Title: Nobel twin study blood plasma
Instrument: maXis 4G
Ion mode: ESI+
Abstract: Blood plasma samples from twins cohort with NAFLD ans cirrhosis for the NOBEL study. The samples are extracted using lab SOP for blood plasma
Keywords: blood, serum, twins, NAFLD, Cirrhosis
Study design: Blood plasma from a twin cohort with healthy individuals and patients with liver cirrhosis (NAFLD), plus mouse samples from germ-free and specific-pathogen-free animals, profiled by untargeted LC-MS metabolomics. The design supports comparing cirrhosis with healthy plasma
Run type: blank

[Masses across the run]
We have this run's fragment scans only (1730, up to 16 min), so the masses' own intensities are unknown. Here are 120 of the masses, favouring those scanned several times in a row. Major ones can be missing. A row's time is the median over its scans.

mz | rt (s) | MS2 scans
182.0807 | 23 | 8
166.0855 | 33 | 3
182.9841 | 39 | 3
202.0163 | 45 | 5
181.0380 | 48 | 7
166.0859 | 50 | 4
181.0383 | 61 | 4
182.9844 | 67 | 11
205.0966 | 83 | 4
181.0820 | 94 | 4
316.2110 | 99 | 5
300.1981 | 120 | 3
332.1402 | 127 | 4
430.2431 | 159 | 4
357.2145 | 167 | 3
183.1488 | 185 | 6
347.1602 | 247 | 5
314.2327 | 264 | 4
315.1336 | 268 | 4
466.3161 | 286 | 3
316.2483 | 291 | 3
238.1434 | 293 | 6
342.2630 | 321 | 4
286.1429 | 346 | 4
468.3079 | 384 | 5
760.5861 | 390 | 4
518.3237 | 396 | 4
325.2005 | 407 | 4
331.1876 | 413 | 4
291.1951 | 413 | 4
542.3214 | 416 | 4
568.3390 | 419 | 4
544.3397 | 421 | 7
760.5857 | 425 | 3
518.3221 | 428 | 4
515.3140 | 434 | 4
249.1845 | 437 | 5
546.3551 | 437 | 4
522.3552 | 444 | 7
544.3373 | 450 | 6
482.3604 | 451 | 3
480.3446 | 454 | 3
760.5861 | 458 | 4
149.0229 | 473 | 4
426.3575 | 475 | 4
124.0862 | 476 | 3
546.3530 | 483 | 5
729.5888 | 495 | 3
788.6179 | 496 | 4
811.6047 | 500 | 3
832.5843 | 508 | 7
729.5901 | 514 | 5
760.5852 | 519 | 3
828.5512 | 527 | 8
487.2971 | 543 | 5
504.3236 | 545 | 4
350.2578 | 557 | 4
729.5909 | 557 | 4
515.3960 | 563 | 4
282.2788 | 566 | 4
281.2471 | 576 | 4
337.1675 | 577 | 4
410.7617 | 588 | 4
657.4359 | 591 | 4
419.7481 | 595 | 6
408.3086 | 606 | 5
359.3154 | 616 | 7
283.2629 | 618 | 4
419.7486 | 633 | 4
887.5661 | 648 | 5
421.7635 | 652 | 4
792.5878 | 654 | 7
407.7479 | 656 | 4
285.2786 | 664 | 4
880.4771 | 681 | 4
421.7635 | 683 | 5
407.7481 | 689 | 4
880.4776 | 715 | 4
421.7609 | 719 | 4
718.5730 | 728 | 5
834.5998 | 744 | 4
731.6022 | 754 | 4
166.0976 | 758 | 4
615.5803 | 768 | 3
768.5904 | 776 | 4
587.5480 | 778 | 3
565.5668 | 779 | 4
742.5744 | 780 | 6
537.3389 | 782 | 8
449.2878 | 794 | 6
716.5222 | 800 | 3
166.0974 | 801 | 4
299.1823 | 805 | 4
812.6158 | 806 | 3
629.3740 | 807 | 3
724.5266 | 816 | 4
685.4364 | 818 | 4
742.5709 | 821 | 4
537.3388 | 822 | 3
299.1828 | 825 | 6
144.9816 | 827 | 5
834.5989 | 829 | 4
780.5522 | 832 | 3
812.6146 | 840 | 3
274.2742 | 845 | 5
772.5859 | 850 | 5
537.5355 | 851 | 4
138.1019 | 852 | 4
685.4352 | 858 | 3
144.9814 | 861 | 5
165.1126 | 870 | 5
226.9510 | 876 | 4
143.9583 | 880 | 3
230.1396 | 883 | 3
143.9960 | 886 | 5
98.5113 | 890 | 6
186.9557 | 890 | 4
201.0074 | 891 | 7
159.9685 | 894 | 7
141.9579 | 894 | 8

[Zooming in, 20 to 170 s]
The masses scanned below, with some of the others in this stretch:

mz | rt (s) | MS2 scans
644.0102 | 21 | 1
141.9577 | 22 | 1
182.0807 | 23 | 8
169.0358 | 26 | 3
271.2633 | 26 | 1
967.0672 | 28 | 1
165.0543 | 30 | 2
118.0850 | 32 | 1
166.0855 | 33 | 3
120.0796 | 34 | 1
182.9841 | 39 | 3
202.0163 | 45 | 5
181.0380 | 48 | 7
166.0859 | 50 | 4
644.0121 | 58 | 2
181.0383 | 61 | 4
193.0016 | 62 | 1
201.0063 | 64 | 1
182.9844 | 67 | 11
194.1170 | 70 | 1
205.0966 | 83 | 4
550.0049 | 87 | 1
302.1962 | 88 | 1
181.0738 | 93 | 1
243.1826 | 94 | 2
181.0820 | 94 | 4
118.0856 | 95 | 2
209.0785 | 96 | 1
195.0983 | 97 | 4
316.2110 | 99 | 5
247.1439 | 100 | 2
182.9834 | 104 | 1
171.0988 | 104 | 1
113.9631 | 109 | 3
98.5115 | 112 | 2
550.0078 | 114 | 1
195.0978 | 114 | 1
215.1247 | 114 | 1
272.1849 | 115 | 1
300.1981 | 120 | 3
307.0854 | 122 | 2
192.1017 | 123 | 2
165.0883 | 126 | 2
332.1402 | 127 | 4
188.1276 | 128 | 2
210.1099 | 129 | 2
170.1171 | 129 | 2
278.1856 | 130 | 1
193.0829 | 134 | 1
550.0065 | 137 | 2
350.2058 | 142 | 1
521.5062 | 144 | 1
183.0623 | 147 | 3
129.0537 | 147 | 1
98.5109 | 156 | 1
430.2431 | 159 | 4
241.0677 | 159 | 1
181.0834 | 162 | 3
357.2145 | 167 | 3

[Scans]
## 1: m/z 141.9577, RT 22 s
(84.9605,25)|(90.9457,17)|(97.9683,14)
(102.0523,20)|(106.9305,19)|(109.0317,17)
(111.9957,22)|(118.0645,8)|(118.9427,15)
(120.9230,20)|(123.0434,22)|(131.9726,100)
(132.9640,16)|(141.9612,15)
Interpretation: Neutral losses: CO2 to 97.9683.

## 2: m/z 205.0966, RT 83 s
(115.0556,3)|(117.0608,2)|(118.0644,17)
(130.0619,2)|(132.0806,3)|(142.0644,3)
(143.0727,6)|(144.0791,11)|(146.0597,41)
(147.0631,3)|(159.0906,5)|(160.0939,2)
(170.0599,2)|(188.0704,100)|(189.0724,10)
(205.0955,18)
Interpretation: Neutral formula C11H12N2O2 ([M+H]+); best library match Tryptophan, SMILES NC(Cc1c[nH]c2ccccc12)C(=O)O. Could also be O=C(O)CNCc1c[nH]c2ccccc12. (Organoheterocyclic compounds / Indoles and derivatives)

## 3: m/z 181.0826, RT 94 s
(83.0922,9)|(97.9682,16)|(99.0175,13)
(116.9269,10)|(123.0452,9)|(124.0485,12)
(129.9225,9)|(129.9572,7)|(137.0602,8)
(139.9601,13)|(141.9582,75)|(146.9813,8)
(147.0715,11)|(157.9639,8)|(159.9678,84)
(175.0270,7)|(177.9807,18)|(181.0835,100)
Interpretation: Reads as inorganic or metal-containing ion. This scan alone may not settle the call.

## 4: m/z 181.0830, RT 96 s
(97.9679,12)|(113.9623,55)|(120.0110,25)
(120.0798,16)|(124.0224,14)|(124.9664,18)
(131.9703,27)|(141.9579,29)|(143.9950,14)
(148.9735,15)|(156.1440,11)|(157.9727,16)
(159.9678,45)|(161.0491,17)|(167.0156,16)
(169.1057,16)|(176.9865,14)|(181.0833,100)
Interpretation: Reads as inorganic or metal-containing ion. This scan alone may not settle the call.

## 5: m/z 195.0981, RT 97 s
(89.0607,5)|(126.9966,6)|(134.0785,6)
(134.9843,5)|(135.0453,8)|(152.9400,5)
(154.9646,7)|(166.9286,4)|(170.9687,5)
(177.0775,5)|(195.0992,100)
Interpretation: Tentative composition C9H16NaO3+. This scan alone may not settle the call.

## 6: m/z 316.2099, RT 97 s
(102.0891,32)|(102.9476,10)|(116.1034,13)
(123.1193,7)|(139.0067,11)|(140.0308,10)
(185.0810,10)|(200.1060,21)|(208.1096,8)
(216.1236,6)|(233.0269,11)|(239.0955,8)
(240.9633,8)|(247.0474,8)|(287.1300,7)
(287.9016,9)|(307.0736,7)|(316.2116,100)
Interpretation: Tentative composition C16H30NO5+. This scan alone may not settle the call.

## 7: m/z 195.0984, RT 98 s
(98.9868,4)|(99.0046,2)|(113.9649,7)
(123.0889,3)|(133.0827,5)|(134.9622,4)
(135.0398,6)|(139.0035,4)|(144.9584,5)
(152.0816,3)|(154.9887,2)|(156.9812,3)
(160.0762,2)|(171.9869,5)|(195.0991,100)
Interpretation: Tentative composition C9H16NaO3+. This scan alone may not settle the call.

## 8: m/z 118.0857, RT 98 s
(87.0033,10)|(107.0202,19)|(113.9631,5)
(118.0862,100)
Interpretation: Tentative composition C5H12NO2+.

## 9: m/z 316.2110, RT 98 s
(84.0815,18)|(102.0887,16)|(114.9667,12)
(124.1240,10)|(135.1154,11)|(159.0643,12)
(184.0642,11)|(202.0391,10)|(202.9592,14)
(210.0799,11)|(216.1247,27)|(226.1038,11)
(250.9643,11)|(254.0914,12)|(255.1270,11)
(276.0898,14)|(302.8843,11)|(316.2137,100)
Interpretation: By mass alone: 135.1154 C10H15+.

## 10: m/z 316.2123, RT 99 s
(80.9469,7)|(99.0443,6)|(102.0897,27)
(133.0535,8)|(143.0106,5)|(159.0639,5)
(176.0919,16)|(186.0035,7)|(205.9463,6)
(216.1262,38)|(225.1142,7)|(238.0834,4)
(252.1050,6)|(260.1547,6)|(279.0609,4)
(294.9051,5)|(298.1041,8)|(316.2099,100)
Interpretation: Tentative composition C16H30NO5+. This scan alone may not settle the call.

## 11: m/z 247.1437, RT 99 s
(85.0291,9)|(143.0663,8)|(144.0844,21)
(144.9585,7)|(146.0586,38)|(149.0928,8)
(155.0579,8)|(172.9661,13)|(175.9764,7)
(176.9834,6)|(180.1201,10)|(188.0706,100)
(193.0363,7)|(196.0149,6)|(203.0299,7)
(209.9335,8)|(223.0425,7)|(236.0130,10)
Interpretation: Composition C14H19N2O2+; not identified further.

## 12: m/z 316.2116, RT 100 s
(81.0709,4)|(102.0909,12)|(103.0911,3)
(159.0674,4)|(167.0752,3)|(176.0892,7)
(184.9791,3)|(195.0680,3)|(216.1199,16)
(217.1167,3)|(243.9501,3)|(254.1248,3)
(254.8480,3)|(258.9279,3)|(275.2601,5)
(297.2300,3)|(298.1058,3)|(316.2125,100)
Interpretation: Tentative composition C16H30NO5+.

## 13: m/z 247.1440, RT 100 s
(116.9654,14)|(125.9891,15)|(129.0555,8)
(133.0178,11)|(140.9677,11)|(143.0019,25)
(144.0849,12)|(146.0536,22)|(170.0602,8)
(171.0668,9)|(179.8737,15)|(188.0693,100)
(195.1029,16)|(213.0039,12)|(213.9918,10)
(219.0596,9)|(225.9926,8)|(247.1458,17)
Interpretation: Neutral losses: C3H9N to 188.0693. Composition C14H19N2O2+; not identified further.

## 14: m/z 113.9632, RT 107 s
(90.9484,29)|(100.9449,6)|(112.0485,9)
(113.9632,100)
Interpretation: Likely iron adduct ion: FeC2H4NO+. This scan alone may not settle the call.

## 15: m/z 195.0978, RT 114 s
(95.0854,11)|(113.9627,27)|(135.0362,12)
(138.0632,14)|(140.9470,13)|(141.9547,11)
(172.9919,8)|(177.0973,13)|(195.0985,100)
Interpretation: Tentative composition C9H16NaO3+. This scan alone may not settle the call.

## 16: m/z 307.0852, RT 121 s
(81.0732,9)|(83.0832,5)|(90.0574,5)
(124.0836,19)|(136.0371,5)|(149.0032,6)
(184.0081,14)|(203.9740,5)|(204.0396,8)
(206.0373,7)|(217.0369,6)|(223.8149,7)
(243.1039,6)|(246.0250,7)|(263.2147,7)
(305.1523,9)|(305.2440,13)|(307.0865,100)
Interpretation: Composition C13H15N4O3S+; not identified further. This scan alone may not settle the call.

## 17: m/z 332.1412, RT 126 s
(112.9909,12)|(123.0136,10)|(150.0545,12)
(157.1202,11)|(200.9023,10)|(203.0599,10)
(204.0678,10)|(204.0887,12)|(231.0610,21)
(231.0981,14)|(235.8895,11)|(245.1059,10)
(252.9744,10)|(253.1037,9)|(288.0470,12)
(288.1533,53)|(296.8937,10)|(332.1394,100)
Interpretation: Ion C17H19FN3O3+, likely [M+H]+ of C17H18FN3O3; structure open.

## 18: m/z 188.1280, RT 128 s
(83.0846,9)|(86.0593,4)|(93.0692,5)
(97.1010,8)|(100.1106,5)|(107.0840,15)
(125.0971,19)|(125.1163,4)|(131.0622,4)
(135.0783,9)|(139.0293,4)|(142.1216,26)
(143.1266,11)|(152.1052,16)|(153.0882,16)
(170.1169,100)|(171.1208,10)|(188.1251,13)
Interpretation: Ion C9H18NO3+, likely [M+H]+ of C9H17NO3; structure open. Class: Fatty Acyls.
Possible structures for C9H17NO3 [M+H]+ (probability): 43% 9-amino-9-oxononanoic acid, NC(=O)CCCCCCCC(=O)O; 7% 8-amino-7-oxononanoic acid, CC(N)C(=O)CCCCCC(=O)O; 5% 8-amino-2-methyl-8-oxooctanoic acid, CC(CCCCCC(N)=O)C(=O)O; 45% none of these

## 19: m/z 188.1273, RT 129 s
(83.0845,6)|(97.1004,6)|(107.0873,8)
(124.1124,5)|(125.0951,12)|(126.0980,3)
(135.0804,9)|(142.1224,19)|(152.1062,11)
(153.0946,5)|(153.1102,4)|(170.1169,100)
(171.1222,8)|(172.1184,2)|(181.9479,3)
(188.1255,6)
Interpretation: Ion C9H18NO3+, likely [M+H]+ of C9H17NO3; structure open.
Possible structures for C9H17NO3 [M+H]+ (probability): 43% 9-amino-9-oxononanoic acid, NC(=O)CCCCCCCC(=O)O; 7% 8-amino-7-oxononanoic acid, CC(N)C(=O)CCCCCC(=O)O; 5% 8-amino-2-methyl-8-oxooctanoic acid, CC(CCCCCC(N)=O)C(=O)O; 45% none of these

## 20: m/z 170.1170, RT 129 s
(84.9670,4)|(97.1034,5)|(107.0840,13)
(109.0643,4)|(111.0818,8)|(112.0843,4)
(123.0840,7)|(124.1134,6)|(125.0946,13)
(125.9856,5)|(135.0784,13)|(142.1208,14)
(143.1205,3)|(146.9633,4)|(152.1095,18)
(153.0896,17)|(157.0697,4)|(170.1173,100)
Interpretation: Appears at about the same time as scan 18, and together they fit one molecule, C9H17NO3, as [M+H]+ there and [M+H-H2O]+ here. So this ion is probably C9H16NO2+.

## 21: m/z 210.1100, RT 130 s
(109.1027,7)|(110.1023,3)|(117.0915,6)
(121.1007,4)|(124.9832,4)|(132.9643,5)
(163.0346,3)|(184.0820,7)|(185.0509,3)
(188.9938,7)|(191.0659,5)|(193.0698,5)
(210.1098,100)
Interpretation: Appears at about the same time as scan 18, and together they fit one molecule, C9H17NO3, as [M+H]+ there and [M+Na]+ here. That would make the ion C9H17NNaO3+.

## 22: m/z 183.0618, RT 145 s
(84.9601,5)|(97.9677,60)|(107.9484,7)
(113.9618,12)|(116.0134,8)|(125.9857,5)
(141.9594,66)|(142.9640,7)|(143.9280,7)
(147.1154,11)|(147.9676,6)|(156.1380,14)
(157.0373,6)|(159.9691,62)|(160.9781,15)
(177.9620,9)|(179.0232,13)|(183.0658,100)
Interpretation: Reads as inorganic or metal-containing ion. This scan alone may not settle the call.

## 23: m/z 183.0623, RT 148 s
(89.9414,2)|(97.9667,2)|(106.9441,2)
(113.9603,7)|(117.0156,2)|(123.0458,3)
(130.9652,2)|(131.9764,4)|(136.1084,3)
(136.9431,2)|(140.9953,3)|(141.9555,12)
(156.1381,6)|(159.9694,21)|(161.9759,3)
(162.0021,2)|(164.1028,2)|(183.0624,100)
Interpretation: Tentative composition C7H12NaO4+.

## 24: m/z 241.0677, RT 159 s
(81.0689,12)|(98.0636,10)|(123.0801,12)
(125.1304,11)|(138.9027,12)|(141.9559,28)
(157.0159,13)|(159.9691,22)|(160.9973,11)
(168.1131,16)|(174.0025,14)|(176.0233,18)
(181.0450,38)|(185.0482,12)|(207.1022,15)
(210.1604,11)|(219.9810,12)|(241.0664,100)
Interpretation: Neutral losses: C2H4O2 to 181.0450. Tentative composition C9H14NaO6+. Much of the strong signal is not assigned to this ion.

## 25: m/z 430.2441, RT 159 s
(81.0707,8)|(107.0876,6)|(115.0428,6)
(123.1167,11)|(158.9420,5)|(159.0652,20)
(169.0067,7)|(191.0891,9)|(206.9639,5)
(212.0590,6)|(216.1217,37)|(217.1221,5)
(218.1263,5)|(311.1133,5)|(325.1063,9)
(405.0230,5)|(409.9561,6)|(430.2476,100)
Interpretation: By mass alone: 123.1167 C9H15+.

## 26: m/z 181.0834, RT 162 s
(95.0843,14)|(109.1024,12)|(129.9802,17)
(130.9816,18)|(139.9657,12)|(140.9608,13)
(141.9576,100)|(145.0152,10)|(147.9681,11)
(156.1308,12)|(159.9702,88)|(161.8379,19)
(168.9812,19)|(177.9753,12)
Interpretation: Reads as inorganic or metal-containing ion. This scan alone may not settle the call.

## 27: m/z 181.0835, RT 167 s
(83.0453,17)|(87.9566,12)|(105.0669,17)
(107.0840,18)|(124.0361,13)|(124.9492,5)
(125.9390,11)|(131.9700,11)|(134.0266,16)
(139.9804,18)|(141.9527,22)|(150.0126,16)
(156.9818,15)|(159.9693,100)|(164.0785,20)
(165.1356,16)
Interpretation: Reads as inorganic or metal-containing ion. This scan alone may not settle the call.

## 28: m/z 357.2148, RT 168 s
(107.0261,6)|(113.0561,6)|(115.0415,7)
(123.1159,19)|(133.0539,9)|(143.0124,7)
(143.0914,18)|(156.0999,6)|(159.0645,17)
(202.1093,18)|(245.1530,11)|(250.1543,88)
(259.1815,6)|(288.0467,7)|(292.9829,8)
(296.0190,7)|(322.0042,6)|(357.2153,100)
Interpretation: By mass alone: 143.0914 C5H11N4O+, 123.1159 C9H15+.

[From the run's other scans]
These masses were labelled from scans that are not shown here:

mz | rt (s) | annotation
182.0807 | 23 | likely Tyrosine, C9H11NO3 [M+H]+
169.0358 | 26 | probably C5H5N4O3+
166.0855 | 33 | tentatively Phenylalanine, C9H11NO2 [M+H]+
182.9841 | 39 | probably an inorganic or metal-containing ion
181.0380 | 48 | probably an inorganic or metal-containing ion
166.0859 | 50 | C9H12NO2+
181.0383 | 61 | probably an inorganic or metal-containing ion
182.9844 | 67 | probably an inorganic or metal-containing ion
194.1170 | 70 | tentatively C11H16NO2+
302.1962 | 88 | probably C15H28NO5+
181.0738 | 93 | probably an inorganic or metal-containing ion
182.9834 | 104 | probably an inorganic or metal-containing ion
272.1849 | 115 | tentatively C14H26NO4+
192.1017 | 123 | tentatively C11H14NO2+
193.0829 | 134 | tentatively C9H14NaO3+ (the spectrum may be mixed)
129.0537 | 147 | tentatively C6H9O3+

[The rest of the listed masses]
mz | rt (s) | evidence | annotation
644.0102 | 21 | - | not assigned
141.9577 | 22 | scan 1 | not assigned
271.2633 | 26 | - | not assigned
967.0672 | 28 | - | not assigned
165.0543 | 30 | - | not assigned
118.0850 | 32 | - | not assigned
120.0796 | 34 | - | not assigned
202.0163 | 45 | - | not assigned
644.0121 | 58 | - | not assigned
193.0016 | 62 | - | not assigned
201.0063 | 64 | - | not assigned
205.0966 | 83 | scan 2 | putatively Tryptophan or an isomer, C11H12N2O2 [M+H]+
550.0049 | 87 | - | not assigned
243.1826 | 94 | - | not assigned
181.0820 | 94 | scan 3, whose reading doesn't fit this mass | not assigned
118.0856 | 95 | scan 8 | tentatively C5H12NO2+
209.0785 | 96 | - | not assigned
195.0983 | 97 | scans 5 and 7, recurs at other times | tentatively C9H16NaO3+ (perhaps background, or a peak's tail)
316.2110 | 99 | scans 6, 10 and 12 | tentatively C16H30NO5+
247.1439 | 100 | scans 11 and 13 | C14H19N2O2+
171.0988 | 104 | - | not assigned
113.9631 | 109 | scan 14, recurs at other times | probably an iron adduct ion (perhaps background, or a peak's tail)
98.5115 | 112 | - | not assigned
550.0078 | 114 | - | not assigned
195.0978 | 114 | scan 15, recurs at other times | tentatively C9H16NaO3+ (perhaps background, or a peak's tail)
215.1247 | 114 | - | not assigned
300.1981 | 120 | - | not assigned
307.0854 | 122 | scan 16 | probably C13H15N4O3S+
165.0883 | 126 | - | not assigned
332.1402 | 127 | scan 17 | probably C17H18FN3O3 [M+H]+
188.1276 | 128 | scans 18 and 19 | probably C9H17NO3 [M+H]+
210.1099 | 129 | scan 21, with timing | probably [M+Na]+ of the molecule that gives 188.1276 (C9H17NO3)
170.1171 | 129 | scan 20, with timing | probably [M+H-H2O]+ of the molecule that gives 188.1276 (C9H17NO3)
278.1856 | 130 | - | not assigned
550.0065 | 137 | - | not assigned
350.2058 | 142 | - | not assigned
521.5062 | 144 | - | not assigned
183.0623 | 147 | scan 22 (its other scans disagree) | probably an inorganic or metal-containing ion
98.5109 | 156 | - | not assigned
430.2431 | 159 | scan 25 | not assigned
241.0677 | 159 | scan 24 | tentatively C9H14NaO6+ (the spectrum may be mixed)
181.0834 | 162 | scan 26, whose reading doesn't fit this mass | not assigned
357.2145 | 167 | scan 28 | not assigned

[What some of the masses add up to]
- At 128 s, 3 masses probably come from one molecule, C9H17NO3: 188.1276 [M+H]+, 210.1099 [M+Na]+ and 170.1171 [M+H-H2O]+.